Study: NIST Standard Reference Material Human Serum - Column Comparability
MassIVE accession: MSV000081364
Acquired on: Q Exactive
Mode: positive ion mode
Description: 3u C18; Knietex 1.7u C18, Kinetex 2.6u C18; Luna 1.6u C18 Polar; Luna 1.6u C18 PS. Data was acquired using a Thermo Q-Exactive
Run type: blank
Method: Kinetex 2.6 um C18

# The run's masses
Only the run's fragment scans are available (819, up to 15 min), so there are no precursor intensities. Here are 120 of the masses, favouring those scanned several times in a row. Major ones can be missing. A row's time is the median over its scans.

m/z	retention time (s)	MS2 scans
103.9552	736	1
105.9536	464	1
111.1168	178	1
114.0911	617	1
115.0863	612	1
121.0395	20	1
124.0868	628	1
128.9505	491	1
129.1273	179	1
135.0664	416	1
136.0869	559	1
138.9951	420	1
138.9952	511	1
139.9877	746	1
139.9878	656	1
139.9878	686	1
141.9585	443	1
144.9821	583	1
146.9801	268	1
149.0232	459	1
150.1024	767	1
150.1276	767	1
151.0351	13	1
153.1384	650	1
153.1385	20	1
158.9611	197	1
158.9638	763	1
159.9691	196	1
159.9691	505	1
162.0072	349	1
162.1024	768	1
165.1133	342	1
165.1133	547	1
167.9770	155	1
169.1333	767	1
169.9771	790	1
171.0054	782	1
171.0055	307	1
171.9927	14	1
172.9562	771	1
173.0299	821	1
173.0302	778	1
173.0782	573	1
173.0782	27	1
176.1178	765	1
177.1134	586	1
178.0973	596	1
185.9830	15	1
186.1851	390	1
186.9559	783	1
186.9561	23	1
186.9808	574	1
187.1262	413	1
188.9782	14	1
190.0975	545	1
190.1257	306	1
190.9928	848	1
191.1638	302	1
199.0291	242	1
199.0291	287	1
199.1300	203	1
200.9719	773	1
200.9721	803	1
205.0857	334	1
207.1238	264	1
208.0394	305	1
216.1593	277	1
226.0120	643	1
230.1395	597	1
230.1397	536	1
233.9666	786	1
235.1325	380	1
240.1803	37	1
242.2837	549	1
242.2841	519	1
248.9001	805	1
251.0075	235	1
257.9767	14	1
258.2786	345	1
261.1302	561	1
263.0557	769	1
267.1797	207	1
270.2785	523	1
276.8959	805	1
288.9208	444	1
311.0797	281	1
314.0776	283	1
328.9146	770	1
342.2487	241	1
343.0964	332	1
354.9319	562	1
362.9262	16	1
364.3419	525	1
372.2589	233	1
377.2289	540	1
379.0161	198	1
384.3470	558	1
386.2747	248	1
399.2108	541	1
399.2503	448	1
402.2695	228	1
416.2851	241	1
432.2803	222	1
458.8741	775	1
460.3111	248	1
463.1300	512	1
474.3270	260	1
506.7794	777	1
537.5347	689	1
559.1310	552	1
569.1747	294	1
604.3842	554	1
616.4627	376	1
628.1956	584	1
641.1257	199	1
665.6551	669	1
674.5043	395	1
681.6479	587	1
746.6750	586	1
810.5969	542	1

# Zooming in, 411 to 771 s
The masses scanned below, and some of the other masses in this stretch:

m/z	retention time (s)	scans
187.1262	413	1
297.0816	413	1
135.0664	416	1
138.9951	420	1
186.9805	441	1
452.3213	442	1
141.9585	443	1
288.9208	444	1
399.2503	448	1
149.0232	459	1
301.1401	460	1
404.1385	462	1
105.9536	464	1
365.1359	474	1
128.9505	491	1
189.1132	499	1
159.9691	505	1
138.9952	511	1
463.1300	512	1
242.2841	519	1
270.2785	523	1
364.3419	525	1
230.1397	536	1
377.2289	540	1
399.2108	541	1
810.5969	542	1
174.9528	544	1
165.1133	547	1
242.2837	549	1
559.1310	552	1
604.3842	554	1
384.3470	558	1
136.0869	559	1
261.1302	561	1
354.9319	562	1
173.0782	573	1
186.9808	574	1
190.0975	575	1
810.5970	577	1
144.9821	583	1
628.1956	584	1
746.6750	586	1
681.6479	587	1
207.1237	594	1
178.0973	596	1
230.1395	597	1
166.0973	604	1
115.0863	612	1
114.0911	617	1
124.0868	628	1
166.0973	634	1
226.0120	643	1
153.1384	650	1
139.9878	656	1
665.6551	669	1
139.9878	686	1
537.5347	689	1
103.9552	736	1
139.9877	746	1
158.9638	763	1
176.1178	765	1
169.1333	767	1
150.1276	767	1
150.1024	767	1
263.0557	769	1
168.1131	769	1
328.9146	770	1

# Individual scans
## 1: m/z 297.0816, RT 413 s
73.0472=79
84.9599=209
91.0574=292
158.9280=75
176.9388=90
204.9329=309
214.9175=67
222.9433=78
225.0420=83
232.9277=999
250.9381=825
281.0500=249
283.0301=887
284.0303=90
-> Reads as iron adduct ion (FeC10H25O4S+). (p = 0.56)

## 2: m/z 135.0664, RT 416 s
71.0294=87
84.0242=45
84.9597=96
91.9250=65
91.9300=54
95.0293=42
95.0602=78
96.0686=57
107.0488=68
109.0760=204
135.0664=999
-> Best ion formula, uncertain: C6H7N4+.

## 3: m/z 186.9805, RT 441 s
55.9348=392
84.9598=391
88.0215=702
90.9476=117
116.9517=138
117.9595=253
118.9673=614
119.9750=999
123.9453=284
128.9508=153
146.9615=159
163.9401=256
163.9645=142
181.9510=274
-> Reads as inorganic or metal-containing ion. (p = 0.80)

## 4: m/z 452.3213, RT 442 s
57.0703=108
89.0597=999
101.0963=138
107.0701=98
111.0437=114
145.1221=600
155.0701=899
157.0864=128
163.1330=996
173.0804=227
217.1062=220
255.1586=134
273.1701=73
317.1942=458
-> [M+NH4]+ of C22H42O8; best candidate, uncertain: Bis[2-(2-butoxyethoxy)ethyl] hexandioate, CCCCOCCOCCOC(=O)CCCCC(=O)OCCOCCOCCCC. (p = 0.70).
Peak assignments: 217.1062 C10H17O5+ | 173.0804 C8H13O4+ | 163.1330 C8H19O3+ | 157.0864 C8H13O3+ | 155.0701 C8H11O3+ | 145.1221 C8H17O2+ | 111.0437 C6H7O2+ | 107.0701 C4H11O3+ | 101.0963 C6H13O+ | 89.0597 C4H9O2+ | 57.0703 C4H9+
Ranked candidates for C22H42O8 [M+NH4]+: Bis[2-(2-butoxyethoxy)ethyl] hexandioate, CCCCOCCOCCOC(=O)CCCCC(=O)OCCOCCOCCCC (0.70) | not listed (0.30)

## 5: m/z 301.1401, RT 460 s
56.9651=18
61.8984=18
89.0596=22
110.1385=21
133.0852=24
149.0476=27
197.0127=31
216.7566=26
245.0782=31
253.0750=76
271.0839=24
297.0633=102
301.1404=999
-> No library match. No formula scored well. Neutral losses: C4H8 to 245.0782.

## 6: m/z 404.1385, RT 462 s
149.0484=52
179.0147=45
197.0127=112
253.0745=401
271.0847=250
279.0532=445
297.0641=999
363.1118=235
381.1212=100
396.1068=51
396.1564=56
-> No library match. No formula scored well.

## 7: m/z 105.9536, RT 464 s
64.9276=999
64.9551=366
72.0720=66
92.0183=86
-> Reads as inorganic or metal-containing ion. (p = 0.65)

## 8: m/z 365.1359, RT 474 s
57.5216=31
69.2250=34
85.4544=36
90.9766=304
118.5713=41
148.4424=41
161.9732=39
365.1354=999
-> Ion formula C20H22NaO5+; adduct and structure open. This ion alone may not settle the call.

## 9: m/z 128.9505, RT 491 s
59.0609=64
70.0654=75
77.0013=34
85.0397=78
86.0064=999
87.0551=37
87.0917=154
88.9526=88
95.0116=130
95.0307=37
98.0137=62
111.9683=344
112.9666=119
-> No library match. No formula scored well.

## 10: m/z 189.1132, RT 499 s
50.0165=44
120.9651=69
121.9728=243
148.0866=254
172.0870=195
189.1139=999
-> Ion formula C10H13N4+; adduct and structure open. (p = 0.99).
Peak assignments: 189.1139 C10H13N4+ precursor | 172.0870 C10H10N3+ (loss of NH3) | 148.0866 C8H10N3+ (loss of C2H3N)

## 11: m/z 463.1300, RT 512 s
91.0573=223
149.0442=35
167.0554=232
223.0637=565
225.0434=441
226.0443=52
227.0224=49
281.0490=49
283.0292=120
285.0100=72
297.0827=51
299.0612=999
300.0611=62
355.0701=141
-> Reads as siloxane background ion. (p = 0.99)

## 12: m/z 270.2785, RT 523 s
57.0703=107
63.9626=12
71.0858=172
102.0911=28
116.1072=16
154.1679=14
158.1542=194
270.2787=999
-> Likely formula C17H35NO ([M+H]+, ion C17H36NO+). (p = 0.97).
Peak assignments: 270.2787 C17H36NO+ precursor | 158.1542 C9H20NO+ | 116.1072 C6H14NO+ | 102.0911 C5H12NO+ | 71.0858 C5H11+ | 57.0703 C4H9+
Ranked candidates for C17H35NO [M+H]+: N,N-bis(2-ethylhexyl)formamide, CCCCC(CC)CN(C=O)CC(CC)CCCC (0.28) | N,N-dioctylformamide, CCCCCCCCN(C=O)CCCCCCCC (0.06) | N-octylnonanamide, CCCCCCCCNC(=O)CCCCCCCC (0.04) | not listed (0.62)

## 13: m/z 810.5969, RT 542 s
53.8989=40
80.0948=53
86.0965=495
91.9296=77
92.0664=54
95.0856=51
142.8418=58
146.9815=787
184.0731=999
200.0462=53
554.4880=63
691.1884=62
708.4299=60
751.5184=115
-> Likely formula C46H84NO8P ([M+H]+, ion C46H85NO8P+). (p = 0.87). Class: Glycerophospholipids. This scan alone may not settle the call.
Peak assignments: 200.0462 C8H11NO3P+ | 184.0731 C5H15NO4P+ | 95.0856 C7H11+ | 86.0965 C5H12N+

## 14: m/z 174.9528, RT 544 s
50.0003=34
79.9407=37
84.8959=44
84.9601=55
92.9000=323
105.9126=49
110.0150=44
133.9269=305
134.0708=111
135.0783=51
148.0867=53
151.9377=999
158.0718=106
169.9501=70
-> Reads as inorganic or metal-containing ion. (p = 0.80)

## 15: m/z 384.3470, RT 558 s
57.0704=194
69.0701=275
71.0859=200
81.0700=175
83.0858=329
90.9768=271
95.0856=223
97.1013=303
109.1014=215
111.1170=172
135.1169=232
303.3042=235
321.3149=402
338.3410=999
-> Likely formula C23H45NO3 ([M+H]+, ion C23H46NO3+). (p = 0.94).
Peak assignments: 338.3410 C22H44NO+ (loss of CH2O2) | 321.3149 C22H41O+ (loss of CH5NO2) | 303.3042 C22H39+ | 135.1169 C10H15+ | 111.1170 C8H15+ | 109.1014 C8H13+ | 97.1013 C7H13+ | 95.0856 C7H11+ | 83.0858 C6H11+ | 81.0700 C6H9+ | 71.0859 C5H11+ | 69.0701 C5H9+ | 57.0704 C4H9+
Ranked candidates for C23H45NO3 [M+H]+: 23-amino-23-oxotricosanoic acid, NC(=O)CCCCCCCCCCCCCCCCCCCCCC(=O)O (0.14) | not listed (0.86)

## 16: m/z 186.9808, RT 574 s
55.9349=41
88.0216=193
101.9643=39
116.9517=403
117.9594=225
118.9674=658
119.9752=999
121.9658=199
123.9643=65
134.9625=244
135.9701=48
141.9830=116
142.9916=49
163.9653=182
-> Reads as inorganic or metal-containing ion. (p = 0.80)

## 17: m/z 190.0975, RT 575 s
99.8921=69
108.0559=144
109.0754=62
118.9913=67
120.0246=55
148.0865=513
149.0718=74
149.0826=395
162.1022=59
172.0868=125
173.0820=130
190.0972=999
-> Best ion formula, uncertain: C10H12N3O+. (p = 0.66).
Peak assignments: 190.0972 C10H12N3O+ precursor | 172.0868 C10H10N3+ (loss of H2O) | 162.1022 C9H12N3+ (loss of CO) | 149.0826 C9H11NO+• | 149.0718 C8H9N2O+ (loss of C2H3N) | 148.0865 C8H10N3+ (loss of C2H2O) | 109.0754 C6H9N2+ (loss of C4H3NO) | 108.0559 C5H6N3+ (loss of C5H6O)
Ranked candidates for C10H11N3O [M+H]+: N-(2-methyl-1H-benzimidazol-4-yl)acetamide, CC(=O)Nc1cccc2[nH]c(C)nc12 (0.06) | N-(1-methylbenzimidazol-4-yl)acetamide, CC(=O)Nc1cccc2c1ncn2C (0.05) | not listed (0.89)

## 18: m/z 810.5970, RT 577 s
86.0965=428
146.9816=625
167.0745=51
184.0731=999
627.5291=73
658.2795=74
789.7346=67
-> Likely formula C46H84NO8P ([M+H]+, ion C46H85NO8P+). This scan alone may not settle the call. (p = 0.70).
Peak assignments: 184.0731 C5H15NO4P+ | 86.0965 C5H12N+

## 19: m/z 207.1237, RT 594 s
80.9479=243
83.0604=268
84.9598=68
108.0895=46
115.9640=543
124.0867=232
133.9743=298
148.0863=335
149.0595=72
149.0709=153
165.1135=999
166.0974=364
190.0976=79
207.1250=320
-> Ion formula C10H15N4O+; adduct and structure open. (p = 0.95).
Peak assignments: 207.1250 C10H15N4O+ precursor | 190.0976 C10H12N3O+ (loss of NH3) | 166.0974 C8H12N3O+ (loss of C2H3N) | 165.1135 C8H13N4+ (loss of C2H2O) | 149.0709 C8H9N2O+ (loss of C2H6N2) | 148.0863 C8H10N3+ (loss of C2H5NO) | 124.0867 C6H10N3+ (loss of C4H5NO) | 83.0604 C4H7N2+

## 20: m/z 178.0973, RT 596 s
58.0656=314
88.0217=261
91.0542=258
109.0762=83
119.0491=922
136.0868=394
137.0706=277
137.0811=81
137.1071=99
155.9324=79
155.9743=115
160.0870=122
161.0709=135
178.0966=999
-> Ion formula C9H12N3O+; adduct and structure open. (p = 0.96).
Peak assignments: 178.0966 C9H12N3O+ precursor | 161.0709 C9H9N2O+ (loss of NH3) | 160.0870 C9H10N3+ (loss of H2O) | 137.0706 C7H9N2O+ (loss of C2H3N) | 136.0868 C7H10N3+ (loss of C2H2O) | 119.0491 C8H7O+ (loss of CH5N3) | 109.0762 C6H9N2+ (loss of C3H3NO) | 91.0542 C7H7+ (loss of C2H5N3O) | 58.0656 C3H8N+

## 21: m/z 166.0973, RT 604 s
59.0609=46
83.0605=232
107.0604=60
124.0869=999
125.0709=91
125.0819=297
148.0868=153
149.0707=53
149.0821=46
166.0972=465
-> Likely formula C8H11N3O ([M+H]+, ion C8H12N3O+). (p = 0.89).
Peak assignments: 166.0972 C8H12N3O+ precursor | 149.0707 C8H9N2O+ (loss of NH3) | 148.0868 C8H10N3+ (loss of H2O) | 125.0709 C6H9N2O+ (loss of C2H3N) | 124.0869 C6H10N3+ (loss of C2H2O) | 107.0604 C6H7N2+ (loss of C2H5NO) | 83.0605 C4H7N2+ (loss of C4H5NO) | 59.0609 C2H7N2+
Ranked candidates for C8H11N3O [M+H]+: N-(2,5-dimethylpyrimidin-4-yl)acetamide, CC(=O)Nc1nc(C)ncc1C (in silico) (0.09) | CC(=O)Nc1cnc(C)nc1C (in silico) (0.04) | CC(=O)Nc1nc(C)cnc1C (in silico) (0.04) | not listed (0.83)

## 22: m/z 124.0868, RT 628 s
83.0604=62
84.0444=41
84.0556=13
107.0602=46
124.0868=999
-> Ion formula C6H10N3+; adduct and structure open. (p = 1.00).
Peak assignments: 124.0868 C6H10N3+ precursor | 107.0602 C6H7N2+ (loss of NH3) | 84.0556 C3H6N3+ (loss of C3H4) | 83.0604 C4H7N2+ (loss of C2H3N)

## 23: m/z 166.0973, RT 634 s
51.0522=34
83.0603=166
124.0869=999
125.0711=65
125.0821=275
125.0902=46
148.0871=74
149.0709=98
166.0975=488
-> Likely formula C8H11N3O ([M+H]+, ion C8H12N3O+). (p = 0.88).
Peak assignments: 166.0975 C8H12N3O+ precursor | 149.0709 C8H9N2O+ (loss of NH3) | 148.0871 C8H10N3+ (loss of H2O) | 125.0711 C6H9N2O+ (loss of C2H3N) | 124.0869 C6H10N3+ (loss of C2H2O) | 83.0603 C4H7N2+ (loss of C4H5NO)
Ranked candidates for C8H11N3O [M+H]+: N-(2,5-dimethylpyrimidin-4-yl)acetamide, CC(=O)Nc1nc(C)ncc1C (in silico) (0.09) | CC(=O)Nc1cnc(C)nc1C (in silico) (0.04) | CC(=O)Nc1nc(C)cnc1C (in silico) (0.04) | not listed (0.83)

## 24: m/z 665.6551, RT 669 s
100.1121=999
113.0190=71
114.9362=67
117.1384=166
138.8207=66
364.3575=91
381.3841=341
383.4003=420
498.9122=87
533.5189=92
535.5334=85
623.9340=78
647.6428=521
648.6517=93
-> Likely formula C42H84N2O3 ([M+H]+, ion C42H85N2O3+). (p = 0.95). Class: Fatty Acyls.
Peak assignments: 647.6428 C42H83N2O2+ (loss of H2O) | 383.4003 C24H51N2O+ | 381.3841 C24H49N2O+ | 364.3575 C24H46NO+ | 117.1384 C6H17N2+ | 100.1121 C6H14N+
Ranked candidates for C42H84N2O3 [M+H]+: CCCCCCCCCCCCCCCCCC(=O)NCCCCCCNC(=O)CCCCCCCCCCC(O)CCCCCC (in silico) (0.18) | CCCCCCCCCCCCCCCCCC(=O)NCCCCCCNC(=O)CC(O)CCCCCCCCCCCCCCC (in silico) (0.03) | not listed (0.79)

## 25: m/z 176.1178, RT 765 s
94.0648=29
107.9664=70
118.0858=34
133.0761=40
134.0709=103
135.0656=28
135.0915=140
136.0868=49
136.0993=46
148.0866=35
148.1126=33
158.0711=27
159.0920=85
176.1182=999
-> Ion formula C10H14N3+; adduct and structure open. (p = 0.99).
Peak assignments: 176.1182 C10H14N3+ precursor | 159.0920 C10H11N2+ (loss of NH3) | 148.0866 C8H10N3+ (loss of C2H4) | 136.0993 C8H12N2+• | 136.0868 C7H10N3+ (loss of C3H4) | 135.0915 C8H11N2+ (loss of C2H3N) | 134.0709 C7H8N3+ (loss of C3H6) | 133.0761 C8H9N2+ (loss of C2H5N) | 94.0648 C6H8N+ (loss of C4H6N2)

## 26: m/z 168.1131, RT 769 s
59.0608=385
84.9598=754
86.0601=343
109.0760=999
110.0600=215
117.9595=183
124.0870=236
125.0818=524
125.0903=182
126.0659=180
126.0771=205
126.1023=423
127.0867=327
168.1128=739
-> Ion formula C8H14N3O+; adduct and structure open. (p = 0.99).
Peak assignments: 168.1128 C8H14N3O+ precursor | 127.0867 C6H11N2O+ (loss of C2H3N) | 126.1023 C6H12N3+ (loss of C2H2O) | 126.0659 C5H8N3O+ (loss of C3H6) | 124.0870 C6H10N3+ (loss of C2H4O) | 110.0600 C6H8NO+ (loss of C2H6N2) | 109.0760 C6H9N2+ (loss of C2H5NO) | 86.0601 C4H8NO+ (loss of C4H6N2) | 59.0608 C2H7N2+

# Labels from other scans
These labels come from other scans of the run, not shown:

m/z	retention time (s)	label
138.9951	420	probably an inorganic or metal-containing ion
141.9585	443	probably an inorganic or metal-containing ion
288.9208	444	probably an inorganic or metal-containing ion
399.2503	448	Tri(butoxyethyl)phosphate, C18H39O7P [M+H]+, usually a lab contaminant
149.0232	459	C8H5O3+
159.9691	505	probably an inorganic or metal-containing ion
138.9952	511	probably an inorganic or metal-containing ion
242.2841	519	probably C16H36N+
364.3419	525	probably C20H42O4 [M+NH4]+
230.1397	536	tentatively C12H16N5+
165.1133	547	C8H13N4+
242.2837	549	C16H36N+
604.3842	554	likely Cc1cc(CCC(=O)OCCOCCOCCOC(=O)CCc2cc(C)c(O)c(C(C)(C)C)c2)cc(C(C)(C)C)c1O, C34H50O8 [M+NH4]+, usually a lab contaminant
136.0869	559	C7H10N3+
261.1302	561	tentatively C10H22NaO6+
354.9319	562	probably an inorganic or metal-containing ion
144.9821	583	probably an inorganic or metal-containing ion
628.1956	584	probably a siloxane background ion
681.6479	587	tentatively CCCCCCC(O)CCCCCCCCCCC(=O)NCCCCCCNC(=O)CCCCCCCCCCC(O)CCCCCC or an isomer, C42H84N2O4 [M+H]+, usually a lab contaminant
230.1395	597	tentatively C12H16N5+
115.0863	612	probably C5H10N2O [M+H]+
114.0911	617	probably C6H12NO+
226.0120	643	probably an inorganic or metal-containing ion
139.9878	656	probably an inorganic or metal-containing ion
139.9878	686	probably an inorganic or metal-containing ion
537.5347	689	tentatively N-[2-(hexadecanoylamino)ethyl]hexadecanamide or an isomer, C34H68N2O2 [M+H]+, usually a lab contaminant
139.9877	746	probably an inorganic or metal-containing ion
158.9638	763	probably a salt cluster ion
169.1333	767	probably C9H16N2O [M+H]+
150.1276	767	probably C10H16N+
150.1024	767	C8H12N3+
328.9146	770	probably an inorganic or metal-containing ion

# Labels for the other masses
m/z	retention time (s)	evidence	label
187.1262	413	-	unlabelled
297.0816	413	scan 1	probably an iron adduct ion
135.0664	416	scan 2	tentatively C6H7N4+
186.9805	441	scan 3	probably an inorganic or metal-containing ion
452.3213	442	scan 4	tentatively Bis[2-(2-butoxyethoxy)ethyl] hexandioate, C22H42O8 [M+NH4]+, usually a lab contaminant
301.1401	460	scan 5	unlabelled
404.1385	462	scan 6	unlabelled
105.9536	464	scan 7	probably an inorganic or metal-containing ion
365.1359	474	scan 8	probably C20H22NaO5+
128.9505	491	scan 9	unlabelled
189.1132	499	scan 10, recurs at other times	C10H13N4+ (perhaps background, or a peak's tail)
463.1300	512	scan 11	probably a siloxane background ion
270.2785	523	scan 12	probably C17H35NO [M+H]+
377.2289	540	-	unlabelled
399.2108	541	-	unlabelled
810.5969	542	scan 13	probably C46H84NO8P [M+H]+
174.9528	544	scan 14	probably an inorganic or metal-containing ion
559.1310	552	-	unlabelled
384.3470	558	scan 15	probably C23H45NO3 [M+H]+
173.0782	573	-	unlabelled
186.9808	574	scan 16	probably an inorganic or metal-containing ion
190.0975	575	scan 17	tentatively C10H12N3O+
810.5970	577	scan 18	probably C46H84NO8P [M+H]+
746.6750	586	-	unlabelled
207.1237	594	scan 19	C10H15N4O+
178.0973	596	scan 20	C9H12N3O+
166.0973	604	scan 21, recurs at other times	probably C8H11N3O [M+H]+ (perhaps background, or a peak's tail)
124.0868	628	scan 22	C6H10N3+
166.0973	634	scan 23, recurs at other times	probably C8H11N3O [M+H]+ (perhaps background, or a peak's tail)
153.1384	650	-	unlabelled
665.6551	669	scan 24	probably C42H84N2O3 [M+H]+
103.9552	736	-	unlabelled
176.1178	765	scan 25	C10H14N3+
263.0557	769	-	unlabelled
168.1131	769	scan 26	C8H14N3O+